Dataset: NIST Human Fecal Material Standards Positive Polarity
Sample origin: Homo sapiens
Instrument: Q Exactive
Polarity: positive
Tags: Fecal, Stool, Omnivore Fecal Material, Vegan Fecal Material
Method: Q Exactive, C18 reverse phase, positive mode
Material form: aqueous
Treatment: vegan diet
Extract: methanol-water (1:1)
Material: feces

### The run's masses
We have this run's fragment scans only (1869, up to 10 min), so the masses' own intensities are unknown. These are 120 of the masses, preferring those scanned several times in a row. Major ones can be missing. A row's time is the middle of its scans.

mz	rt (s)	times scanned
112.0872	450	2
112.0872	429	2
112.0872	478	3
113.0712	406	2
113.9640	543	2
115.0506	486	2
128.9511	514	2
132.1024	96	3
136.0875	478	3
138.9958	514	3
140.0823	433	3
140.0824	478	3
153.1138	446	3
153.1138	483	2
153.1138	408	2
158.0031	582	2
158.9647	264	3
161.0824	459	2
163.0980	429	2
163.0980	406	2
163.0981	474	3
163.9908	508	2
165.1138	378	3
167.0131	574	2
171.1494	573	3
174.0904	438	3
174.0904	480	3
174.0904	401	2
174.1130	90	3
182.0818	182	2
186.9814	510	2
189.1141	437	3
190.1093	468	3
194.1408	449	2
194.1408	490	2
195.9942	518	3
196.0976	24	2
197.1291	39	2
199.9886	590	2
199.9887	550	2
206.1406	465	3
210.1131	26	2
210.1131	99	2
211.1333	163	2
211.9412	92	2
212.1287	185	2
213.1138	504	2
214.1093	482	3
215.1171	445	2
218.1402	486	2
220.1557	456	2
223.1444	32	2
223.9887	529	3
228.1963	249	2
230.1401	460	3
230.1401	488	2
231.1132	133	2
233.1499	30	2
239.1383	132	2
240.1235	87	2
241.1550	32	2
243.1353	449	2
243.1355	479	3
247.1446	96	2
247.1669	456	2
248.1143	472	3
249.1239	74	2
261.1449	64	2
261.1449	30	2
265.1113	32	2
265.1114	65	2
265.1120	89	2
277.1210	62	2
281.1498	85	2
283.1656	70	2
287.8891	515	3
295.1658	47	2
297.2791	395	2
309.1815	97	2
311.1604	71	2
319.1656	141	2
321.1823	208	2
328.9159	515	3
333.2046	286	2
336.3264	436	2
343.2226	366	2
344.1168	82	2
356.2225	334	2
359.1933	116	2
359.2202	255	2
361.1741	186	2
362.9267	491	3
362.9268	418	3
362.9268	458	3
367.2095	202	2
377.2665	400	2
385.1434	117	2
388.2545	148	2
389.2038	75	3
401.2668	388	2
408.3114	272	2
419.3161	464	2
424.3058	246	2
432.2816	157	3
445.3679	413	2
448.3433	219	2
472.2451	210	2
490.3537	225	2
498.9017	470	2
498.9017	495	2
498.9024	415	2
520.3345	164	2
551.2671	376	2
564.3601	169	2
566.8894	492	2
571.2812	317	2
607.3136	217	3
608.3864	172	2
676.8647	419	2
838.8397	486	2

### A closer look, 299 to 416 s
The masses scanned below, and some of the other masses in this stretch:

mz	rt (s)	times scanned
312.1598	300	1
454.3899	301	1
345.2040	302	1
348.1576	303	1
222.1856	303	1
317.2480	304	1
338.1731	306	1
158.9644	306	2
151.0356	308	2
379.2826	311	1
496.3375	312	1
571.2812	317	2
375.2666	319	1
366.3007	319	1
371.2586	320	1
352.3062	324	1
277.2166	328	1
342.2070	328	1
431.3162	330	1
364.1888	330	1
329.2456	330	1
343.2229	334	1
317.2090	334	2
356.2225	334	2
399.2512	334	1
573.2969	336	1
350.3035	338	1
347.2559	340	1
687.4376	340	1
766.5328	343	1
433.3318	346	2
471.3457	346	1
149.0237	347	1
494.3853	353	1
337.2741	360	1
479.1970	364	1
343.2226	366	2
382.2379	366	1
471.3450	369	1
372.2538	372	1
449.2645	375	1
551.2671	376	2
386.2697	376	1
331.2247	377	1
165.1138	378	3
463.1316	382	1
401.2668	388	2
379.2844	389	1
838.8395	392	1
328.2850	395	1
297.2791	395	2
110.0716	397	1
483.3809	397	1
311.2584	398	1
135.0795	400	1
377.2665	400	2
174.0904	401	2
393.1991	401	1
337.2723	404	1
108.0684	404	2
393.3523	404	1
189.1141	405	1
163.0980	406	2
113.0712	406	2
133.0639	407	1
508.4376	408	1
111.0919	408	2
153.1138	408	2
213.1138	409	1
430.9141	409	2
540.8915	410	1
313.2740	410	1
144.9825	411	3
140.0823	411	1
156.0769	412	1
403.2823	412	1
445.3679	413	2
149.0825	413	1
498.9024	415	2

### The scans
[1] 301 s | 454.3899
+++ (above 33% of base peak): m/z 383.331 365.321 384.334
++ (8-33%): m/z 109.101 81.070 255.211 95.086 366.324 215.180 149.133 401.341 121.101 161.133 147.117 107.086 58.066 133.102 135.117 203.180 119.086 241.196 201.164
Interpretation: C27H52NO4+; most likely C27H48O4 as [M+NH4]+. No structure assigned. Estimated probability 0.95.
Peaks:
  81.070 C6H9+
  95.086 C7H11+
  107.086 C8H11+
  109.101 C8H13+
  119.086 C9H11+
  121.101 C9H13+
  133.102 C10H13+
  135.117 C10H15+
  147.117 C11H15+
  149.133 C11H17+
  161.133 C12H17+
  201.164 C15H21+
  203.180 C15H23+
  215.180 C16H23+
  241.196 C18H25+
  365.321 C27H41+
  383.331 C27H43O+
Structure candidates for C27H48O4 [M+NH4]+, most likely first:
  11% Cholestane-3,7,12,25-tetrol, CC(CCCC(C)(C)O)C1CCC2C3C(O)CC4CC(O)CCC4(C)C3CC(O)C12C
  8% 5beta-cholestane-3alpha,7alpha,12alpha,26-tetrol, CC(CO)CCCC(C)C1CCC2C3C(O)CC4CC(O)CCC4(C)C3CC(O)C12C
  5% 5beta-cholestane-3alpha,7alpha,12alpha,24-tetrol, CC(C)C(O)CCC(C)C1CCC2C3C(O)CC4CC(O)CCC4(C)C3CC(O)C12C
  3% 5beta-Cholestane-3alpha,7alpha,12alpha,23-tetrol, CC(C)CC(O)CC(C)C1CCC2C3C(O)CC4CC(O)CCC4(C)C3CC(O)C12C
  73% not listed

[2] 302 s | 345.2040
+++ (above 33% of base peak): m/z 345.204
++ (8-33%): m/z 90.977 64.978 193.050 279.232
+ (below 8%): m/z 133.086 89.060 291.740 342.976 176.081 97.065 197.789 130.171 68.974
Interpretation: Tentative composition C19H30NaO4+. A better scan would help confirm this.

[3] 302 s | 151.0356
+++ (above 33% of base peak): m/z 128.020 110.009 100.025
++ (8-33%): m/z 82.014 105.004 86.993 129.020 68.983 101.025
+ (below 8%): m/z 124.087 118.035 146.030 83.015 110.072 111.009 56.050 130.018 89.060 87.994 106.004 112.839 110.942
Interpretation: Reads as magnesium adduct ion (MgC5H7N2O2+). Estimated probability 0.79.

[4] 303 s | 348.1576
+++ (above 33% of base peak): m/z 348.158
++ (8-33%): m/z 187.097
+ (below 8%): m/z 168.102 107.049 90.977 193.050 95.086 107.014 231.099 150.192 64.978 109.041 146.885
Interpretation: Tentatively O=C(C=CC=CCCC=Cc1ccc2c(c1)OCO2)N1CCCC1 (C20H23NO3, [M+Na]+). Estimated probability 0.69.
Peaks:
  95.086 C7H11+
  107.049 C7H7O+
  168.102 C9H14NO2+
  187.097 C10H14NNaO+•
  193.050 C11H8NNaO+•
  231.099 C12H16NaO3+
  348.158 C20H23NNaO3+ precursor
Structure candidates for C20H23NO3 [M+Na]+, most likely first:
  69% O=C(C=CC=CCCC=Cc1ccc2c(c1)OCO2)N1CCCC1
  31% not listed

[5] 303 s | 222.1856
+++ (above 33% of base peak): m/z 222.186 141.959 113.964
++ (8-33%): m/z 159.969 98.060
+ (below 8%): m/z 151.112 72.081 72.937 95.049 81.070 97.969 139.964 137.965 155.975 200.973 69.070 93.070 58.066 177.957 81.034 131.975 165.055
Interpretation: Tentative composition C14H24NO+. Some main peaks are unassigned, so the spectrum may be mixed.

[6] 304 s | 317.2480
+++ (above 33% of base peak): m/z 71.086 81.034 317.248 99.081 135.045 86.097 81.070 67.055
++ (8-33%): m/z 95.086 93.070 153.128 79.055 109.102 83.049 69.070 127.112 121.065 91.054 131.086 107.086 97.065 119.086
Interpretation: By mass alone: 153.128 C10H17O+, 131.086 C10H11+, 127.112 C8H15O+, 121.065 C8H9O+, 119.086 C9H11+, 109.102 C8H13+, 107.086 C8H11+, 99.081 C6H11O+, 97.065 C6H9O+, 95.086 C7H11+, 93.070 C7H9+, 91.054 C7H7+, 86.097 C5H12N+, 83.049 C5H7O+, 81.070 C6H9+, 81.034 C5H5O+, 79.055 C6H7+, 71.086 C5H11+, 69.070 C5H9+, 67.055 C5H7+.

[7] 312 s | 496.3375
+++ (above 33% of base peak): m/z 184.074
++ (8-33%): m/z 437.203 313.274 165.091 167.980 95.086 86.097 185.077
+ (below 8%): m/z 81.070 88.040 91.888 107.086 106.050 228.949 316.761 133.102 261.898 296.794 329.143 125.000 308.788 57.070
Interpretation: By mass alone: 165.091 C10H13O2+, 95.086 C7H11+, 88.040 C3H6NO2+, 86.097 C5H12N+, 81.070 C6H9+.

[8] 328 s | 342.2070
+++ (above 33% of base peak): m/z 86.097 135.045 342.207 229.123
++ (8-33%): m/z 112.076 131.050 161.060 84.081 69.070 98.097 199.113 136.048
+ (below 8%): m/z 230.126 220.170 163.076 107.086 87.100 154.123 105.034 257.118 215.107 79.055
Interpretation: [M+H]+, C21H27NO3, O=C(C=CCCCCC=Cc1ccc2c(c1)OCO2)N1CCCCC1, Pipernonaline [level 2] Isomers are not excluded.
Peaks:
  69.070 C5H9+
  79.055 C6H7+
  84.081 C5H10N+ tetrahydropyridinium (piperidine type)
  86.097 C5H12N+ (*N1CCCCC1)
  98.097 C6H12N+
  107.086 C8H11+
  112.076 C6H10NO+ (*C(=O)N1CCCCC1)
  131.050 C9H7O+
  135.045 C8H7O2+
  154.123 C9H16NO+ (*CC=CC(=O)N1CCCCC1)
  161.060 C10H9O2+ (*CC=Cc1ccc2c(c1)OCO2)
  199.113 C14H15O+
  215.107 C14H15O2+
  220.170 C14H22NO+ (*C=CCCCCC=CC(=O)N1CCCCC1)
  229.123 C15H17O2+ (*C=CCCCCC=Cc1ccc2c(c1)OCO2)
  257.118 C16H17O3+ (*C(=O)C=CCCCCC=Cc1ccc2c(c1)OCO2)
  342.207 C21H28NO3+ precursor

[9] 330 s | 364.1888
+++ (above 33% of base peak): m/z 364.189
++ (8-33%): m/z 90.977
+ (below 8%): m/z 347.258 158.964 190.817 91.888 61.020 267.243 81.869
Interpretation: Comes out with scan 8, and together they fit one molecule, C21H27NO3, as [M+H]+ there and [M+Na]+ here. The ion is then C21H27NNaO3+.

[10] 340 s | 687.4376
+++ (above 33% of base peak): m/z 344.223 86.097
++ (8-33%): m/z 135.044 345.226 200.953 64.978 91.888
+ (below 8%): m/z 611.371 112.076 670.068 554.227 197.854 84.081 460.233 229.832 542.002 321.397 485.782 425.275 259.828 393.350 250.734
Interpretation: C42H59N2O6+; most likely C21H29NO3 as [2M+H]+. No structure assigned. This ion alone may not settle the call. Estimated probability 0.81.
Peaks:
  84.081 C5H10N+
  86.097 C5H12N+
  112.076 C6H10NO+
  135.044 C8H7O2+
  344.223 C21H30NO3+
  393.350 C24H45N2O2+

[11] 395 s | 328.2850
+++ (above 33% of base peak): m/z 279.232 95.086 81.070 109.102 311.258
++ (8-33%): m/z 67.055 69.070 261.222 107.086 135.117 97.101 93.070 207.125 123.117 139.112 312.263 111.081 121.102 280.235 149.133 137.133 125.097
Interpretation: A weak lead: FA 18:2;O methyl ester, C19H34O3, [M+NH4]+. Estimated probability 0.56.
Peaks:
  67.055 C5H7+
  69.070 C5H9+
  81.070 C6H9+
  93.070 C7H9+
  95.086 C7H11+
  97.101 C7H13+
  107.086 C8H11+
  109.102 C8H13+
  111.081 C7H11O+
  121.102 C9H13+
  123.117 C9H15+
  125.097 C8H13O+
  135.117 C10H15+
  137.133 C10H17+
  139.112 C9H15O+
  149.133 C11H17+
  261.222 C18H29O+
  279.232 C18H31O2+
  311.258 C19H35O3+ (NH3 lost)

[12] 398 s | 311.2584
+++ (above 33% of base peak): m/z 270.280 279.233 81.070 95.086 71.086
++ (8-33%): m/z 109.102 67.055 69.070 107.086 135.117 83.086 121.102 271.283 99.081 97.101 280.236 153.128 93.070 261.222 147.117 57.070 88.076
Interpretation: Comes out with scan 11, and together they fit one molecule, C19H34O3, as [M+NH4]+ there and [M+H]+ here. That would make the ion C19H35O3+.
Peaks:
  57.070 C4H9+
  67.055 C5H7+
  69.070 C5H9+
  71.086 C5H11+
  81.070 C6H9+
  83.086 C6H11+
  93.070 C7H9+
  95.086 C7H11+
  97.101 C7H13+
  99.081 C6H11O+
  107.086 C8H11+
  109.102 C8H13+
  121.102 C9H13+
  135.117 C10H15+
  147.117 C11H15+
  153.128 C10H17O+
  261.222 C18H29O+
  279.233 C18H31O2+ (CH4O lost)

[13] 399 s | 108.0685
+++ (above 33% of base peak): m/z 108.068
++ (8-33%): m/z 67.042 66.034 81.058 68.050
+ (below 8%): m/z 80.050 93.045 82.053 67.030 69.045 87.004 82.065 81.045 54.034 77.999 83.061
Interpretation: Neutral losses: HCN to 81.058. By mass alone: 93.045 C5H5N2+, 81.045 C4H5N2+, 80.050 C5H6N+, 69.045 C3H5N2+, 68.050 C4H6N+, 67.030 C3H3N2+, 66.034 C4H4N+, 54.034 C3H4N+.

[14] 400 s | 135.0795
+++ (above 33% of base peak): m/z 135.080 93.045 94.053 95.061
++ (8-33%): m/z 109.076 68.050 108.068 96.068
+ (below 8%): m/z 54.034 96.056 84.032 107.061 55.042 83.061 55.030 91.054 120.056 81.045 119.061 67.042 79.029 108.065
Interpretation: Neutral losses: HCN to 108.068. By mass alone: 107.061 C6H7N2+, 96.056 C4H6N3+, 95.061 C5H7N2+, 93.045 C5H5N2+, 91.054 C7H7+, 68.050 C4H6N+.

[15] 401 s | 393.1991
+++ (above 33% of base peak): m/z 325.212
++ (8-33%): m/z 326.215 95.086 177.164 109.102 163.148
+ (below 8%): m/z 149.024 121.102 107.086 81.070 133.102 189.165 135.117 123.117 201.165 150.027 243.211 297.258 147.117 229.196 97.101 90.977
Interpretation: By mass alone: 163.148 C12H19+, 135.117 C10H15+, 133.102 C10H13+, 123.117 C9H15+, 121.102 C9H13+, 109.102 C8H13+, 107.086 C8H11+, 95.086 C7H11+, 81.070 C6H9+.

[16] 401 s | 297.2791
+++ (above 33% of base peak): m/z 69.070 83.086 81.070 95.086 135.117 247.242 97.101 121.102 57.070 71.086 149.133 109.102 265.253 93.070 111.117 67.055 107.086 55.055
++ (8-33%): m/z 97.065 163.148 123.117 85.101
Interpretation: A weak lead: FA 18:1 methyl ester, C19H36O2, [M+H]+. Estimated probability 0.65.
Peaks:
  55.055 C4H7+
  57.070 C4H9+
  67.055 C5H7+
  69.070 C5H9+
  71.086 C5H11+
  81.070 C6H9+
  83.086 C6H11+
  85.101 C6H13+
  93.070 C7H9+
  95.086 C7H11+
  97.065 C6H9O+
  97.101 C7H13+
  107.086 C8H11+
  109.102 C8H13+
  111.117 C8H15+
  121.102 C9H13+
  123.117 C9H15+
  135.117 C10H15+
  149.133 C11H17+
  163.148 C12H19+
  247.242 C18H31+
  265.253 C18H33O+ (CH4O lost)

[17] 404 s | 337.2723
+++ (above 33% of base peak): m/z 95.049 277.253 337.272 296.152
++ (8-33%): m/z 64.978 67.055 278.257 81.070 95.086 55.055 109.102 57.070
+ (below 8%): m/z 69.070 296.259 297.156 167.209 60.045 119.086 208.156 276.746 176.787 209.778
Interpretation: C19H38NaO3+; most likely C19H38O3 as [M+Na]+. No structure assigned. Estimated probability 0.87. Class: Fatty Acyls. This ion alone may not settle the call.
Peaks:
  55.055 C4H7+
  57.070 C4H9+
  67.055 C5H7+
  69.070 C5H9+
  81.070 C6H9+
  95.049 C6H7O+
  95.086 C7H11+
  109.102 C8H13+
  119.086 C9H11+
  277.253 C19H33O+
  337.272 C19H38NaO3+ precursor

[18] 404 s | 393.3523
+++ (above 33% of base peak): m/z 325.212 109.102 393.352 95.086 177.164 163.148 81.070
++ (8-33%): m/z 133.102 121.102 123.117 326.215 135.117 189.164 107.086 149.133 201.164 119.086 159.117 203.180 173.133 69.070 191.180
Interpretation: The ion is C29H45+. This ion alone may not settle the call. Estimated probability 0.95.
Peaks:
  69.070 C5H9+
  81.070 C6H9+
  95.086 C7H11+
  107.086 C8H11+
  109.102 C8H13+
  119.086 C9H11+
  121.102 C9H13+
  123.117 C9H15+
  133.102 C10H13+
  135.117 C10H15+
  149.133 C11H17+
  159.117 C12H15+
  163.148 C12H19+
  173.133 C13H17+
  177.164 C13H21+
  189.164 C14H21+
  191.180 C14H23+
  201.164 C15H21+
  203.180 C15H23+
  393.352 C29H45+ precursor

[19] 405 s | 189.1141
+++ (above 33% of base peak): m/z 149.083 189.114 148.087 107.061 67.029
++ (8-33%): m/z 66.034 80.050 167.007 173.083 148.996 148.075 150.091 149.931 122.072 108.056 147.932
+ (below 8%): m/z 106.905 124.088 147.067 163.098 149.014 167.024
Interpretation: Tentative composition C10H13N4+. Estimated probability 0.69.
Peaks:
  66.034 C4H4N+
  67.029 C3H3N2+
  80.050 C5H6N+
  107.061 C6H7N2+ (C4H6N2 lost)
  108.056 C5H6N3+ (C5H7N lost)
  122.072 C6H8N3+ (C4H5N lost)
  124.088 C6H10N3+ (C4H3N lost)
  147.067 C7H7N4+ (C3H6 lost)
  148.075 C7H8N4+•
  148.087 C8H10N3+ (C2H3N lost)
  149.083 C7H9N4+ (C3H4 lost)
  150.091 C7H10N4+•
  163.098 C8H11N4+ (C2H2 lost)
  173.083 C9H9N4+ (CH4 lost)
  189.114 C10H13N4+ precursor

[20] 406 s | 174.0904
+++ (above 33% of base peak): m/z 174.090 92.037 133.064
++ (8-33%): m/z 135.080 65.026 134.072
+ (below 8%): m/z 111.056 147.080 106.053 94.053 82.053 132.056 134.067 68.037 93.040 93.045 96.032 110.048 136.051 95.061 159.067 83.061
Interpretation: Neutral losses: HCN to 147.080. By mass alone: 134.072 C7H8N3+, 132.056 C7H6N3+.

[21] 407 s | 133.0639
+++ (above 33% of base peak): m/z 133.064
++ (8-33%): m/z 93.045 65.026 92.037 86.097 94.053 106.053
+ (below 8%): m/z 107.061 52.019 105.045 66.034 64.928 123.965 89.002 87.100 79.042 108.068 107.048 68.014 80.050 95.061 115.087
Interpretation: Neutral losses: HCN to 106.053. By mass alone: 105.045 C6H5N2+, 93.045 C5H5N2+, 86.097 C5H12N+, 66.034 C4H4N+.

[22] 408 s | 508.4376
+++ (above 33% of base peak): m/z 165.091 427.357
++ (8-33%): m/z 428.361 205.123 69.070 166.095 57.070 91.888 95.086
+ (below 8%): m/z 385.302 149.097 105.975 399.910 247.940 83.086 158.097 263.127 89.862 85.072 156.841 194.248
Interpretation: C31H58NO4+; most likely C31H54O4 as [M+NH4]+. No structure assigned. Estimated probability 0.77. Class: Prenol lipids. A better scan would help confirm this.
Peaks:
  57.070 C4H9+
  69.070 C5H9+
  83.086 C6H11+
  95.086 C7H11+
  149.097 C10H13O+
  158.097 C11H12N+
  165.091 C10H13O2+
  205.123 C13H17O2+

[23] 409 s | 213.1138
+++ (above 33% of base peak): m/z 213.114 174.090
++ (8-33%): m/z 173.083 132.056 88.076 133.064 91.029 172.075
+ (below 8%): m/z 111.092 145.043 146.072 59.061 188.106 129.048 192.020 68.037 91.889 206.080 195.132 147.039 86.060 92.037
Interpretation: Tentative composition C12H13N4+. Estimated probability 0.54.
Peaks:
  59.061 C2H7N2+
  91.029 C5H3N2+
  92.037 C5H4N2+•
  132.056 C7H6N3+ (C5H7N lost)
  133.064 C7H7N3+•
  146.072 C8H8N3+ (C4H5N lost)
  172.075 C9H8N4+•
  173.083 C9H9N4+ (C3H4 lost)
  174.090 C9H10N4+•
  188.106 C10H12N4+•
  213.114 C12H13N4+ precursor

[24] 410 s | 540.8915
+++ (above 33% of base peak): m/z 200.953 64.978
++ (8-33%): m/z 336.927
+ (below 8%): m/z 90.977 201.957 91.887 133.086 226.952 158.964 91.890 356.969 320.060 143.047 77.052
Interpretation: Likely inorganic or metal-containing ion. Estimated probability 0.80.

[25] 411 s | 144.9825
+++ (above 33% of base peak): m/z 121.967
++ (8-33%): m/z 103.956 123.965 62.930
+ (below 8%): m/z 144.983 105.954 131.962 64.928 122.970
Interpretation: Likely inorganic or metal-containing ion. Estimated probability 0.80.

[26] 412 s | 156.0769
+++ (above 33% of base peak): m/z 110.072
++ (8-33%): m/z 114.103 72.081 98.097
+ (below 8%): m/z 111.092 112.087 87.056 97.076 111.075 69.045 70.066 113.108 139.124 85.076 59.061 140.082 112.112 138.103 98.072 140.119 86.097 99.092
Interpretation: Tentatively histidine, NC(Cc1c[nH]cn1)C(=O)O (C6H9N3O2, [M+H]+). Estimated probability 0.63.
Peaks:
  69.045 C3H5N2+ (C3H5NO2 lost)
  70.066 C4H8N+ (C2H2N2O2 lost)
  72.081 C4H10N+ (C2N2O2 lost)
  85.076 C4H9N2+ (C2HNO2 lost)
  87.056 C3H7N2O+ (C3H3NO lost)
  97.076 C5H9N2+ (CHNO2 lost)
  110.072 C5H8N3+ (CH2O2 lost)
  112.087 C5H10N3+ (CO2 lost)
Structure candidates for C6H9N3O2 [M+H]+, most likely first:
  63% histidine, NC(Cc1c[nH]cn1)C(=O)O
  37% not listed

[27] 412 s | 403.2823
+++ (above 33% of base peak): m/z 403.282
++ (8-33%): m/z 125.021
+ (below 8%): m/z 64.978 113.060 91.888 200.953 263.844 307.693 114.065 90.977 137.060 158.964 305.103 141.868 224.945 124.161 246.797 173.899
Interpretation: Tentative composition C23H40NaO4+. A better scan would help confirm this.

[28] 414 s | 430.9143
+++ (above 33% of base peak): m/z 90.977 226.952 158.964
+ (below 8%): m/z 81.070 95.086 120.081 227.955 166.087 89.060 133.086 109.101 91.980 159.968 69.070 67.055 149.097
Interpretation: Likely salt cluster ion. Estimated probability 0.84.

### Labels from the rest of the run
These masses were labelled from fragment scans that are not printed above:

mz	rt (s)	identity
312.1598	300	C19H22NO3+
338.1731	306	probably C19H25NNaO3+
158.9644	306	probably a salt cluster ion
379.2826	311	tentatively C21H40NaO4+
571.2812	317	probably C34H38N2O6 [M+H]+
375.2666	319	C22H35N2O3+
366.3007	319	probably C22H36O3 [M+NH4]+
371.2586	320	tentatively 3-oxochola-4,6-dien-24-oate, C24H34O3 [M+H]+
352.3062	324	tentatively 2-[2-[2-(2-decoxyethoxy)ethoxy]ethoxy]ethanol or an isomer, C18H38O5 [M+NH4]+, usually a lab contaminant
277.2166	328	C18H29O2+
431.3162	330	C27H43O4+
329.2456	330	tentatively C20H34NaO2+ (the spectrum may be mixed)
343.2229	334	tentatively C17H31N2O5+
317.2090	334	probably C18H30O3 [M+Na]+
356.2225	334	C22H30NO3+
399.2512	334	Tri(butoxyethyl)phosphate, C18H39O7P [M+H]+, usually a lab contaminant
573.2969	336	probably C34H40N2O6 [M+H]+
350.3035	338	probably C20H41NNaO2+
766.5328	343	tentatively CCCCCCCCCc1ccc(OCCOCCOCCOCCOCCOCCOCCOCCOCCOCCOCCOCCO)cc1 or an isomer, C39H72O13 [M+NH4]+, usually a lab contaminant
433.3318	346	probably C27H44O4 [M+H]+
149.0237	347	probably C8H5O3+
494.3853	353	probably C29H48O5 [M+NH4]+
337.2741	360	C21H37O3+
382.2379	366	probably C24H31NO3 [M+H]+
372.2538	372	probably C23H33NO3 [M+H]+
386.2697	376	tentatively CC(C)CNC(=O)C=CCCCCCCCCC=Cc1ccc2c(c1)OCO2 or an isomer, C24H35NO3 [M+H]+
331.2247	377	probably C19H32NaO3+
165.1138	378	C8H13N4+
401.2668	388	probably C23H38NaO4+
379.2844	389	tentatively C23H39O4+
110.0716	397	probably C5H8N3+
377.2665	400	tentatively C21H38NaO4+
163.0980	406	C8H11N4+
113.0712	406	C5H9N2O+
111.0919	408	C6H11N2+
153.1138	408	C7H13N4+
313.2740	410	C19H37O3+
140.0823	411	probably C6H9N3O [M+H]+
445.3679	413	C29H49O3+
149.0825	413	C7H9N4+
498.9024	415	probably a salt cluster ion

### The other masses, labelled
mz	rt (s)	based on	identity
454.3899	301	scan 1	probably C27H48O4 [M+NH4]+
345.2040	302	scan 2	tentatively C19H30NaO4+
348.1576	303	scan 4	tentatively O=C(C=CC=CCCC=Cc1ccc2c(c1)OCO2)N1CCCC1, C20H23NO3 [M+Na]+
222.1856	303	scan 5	tentatively C14H24NO+ (the spectrum may be mixed)
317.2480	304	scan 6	not assigned
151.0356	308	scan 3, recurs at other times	probably a magnesium adduct ion (perhaps background, or a peak's tail)
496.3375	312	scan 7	not assigned
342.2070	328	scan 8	putatively Pipernonaline, C21H27NO3 [M+H]+
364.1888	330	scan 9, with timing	probably [M+Na]+ of the molecule that gives 342.2070 (putatively Pipernonaline)
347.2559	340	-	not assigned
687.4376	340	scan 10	probably C21H29NO3 [2M+H]+
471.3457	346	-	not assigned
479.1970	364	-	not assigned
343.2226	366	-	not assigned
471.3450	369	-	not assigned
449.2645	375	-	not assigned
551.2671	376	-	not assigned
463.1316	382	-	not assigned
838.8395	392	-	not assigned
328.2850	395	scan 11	tentatively FA 18:2;O methyl ester, C19H34O3 [M+NH4]+
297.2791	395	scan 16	tentatively FA 18:1 methyl ester, C19H36O2 [M+H]+
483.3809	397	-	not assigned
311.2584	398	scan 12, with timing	probably [M+H]+ of the molecule that gives 328.2850 (tentatively FA 18:2;O methyl ester)
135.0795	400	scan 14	not assigned
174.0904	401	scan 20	not assigned
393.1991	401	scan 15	not assigned
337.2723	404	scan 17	probably C19H38O3 [M+Na]+
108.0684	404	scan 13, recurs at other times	not assigned (perhaps background, or a peak's tail)
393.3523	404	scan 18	probably C29H45+
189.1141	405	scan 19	tentatively C10H13N4+
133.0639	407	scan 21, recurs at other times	not assigned (perhaps background, or a peak's tail)
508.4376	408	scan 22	probably C31H54O4 [M+NH4]+
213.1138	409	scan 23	tentatively C12H13N4+
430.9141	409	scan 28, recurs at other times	probably a salt cluster ion (perhaps background, or a peak's tail)
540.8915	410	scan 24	probably an inorganic or metal-containing ion
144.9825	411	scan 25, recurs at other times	probably an inorganic or metal-containing ion (perhaps background, or a peak's tail)
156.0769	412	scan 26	tentatively histidine, C6H9N3O2 [M+H]+
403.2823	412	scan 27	tentatively C23H40NaO4+

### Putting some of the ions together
- At 328 s, 2 masses probably come from one molecule, putatively Pipernonaline (C21H27NO3): 342.2070 [M+H]+ and 364.1888 [M+Na]+.
- At 395 s, 2 masses probably come from one molecule, tentatively FA 18:2;O methyl ester (C19H34O3): 328.2850 [M+NH4]+ and 311.2584 [M+H]+.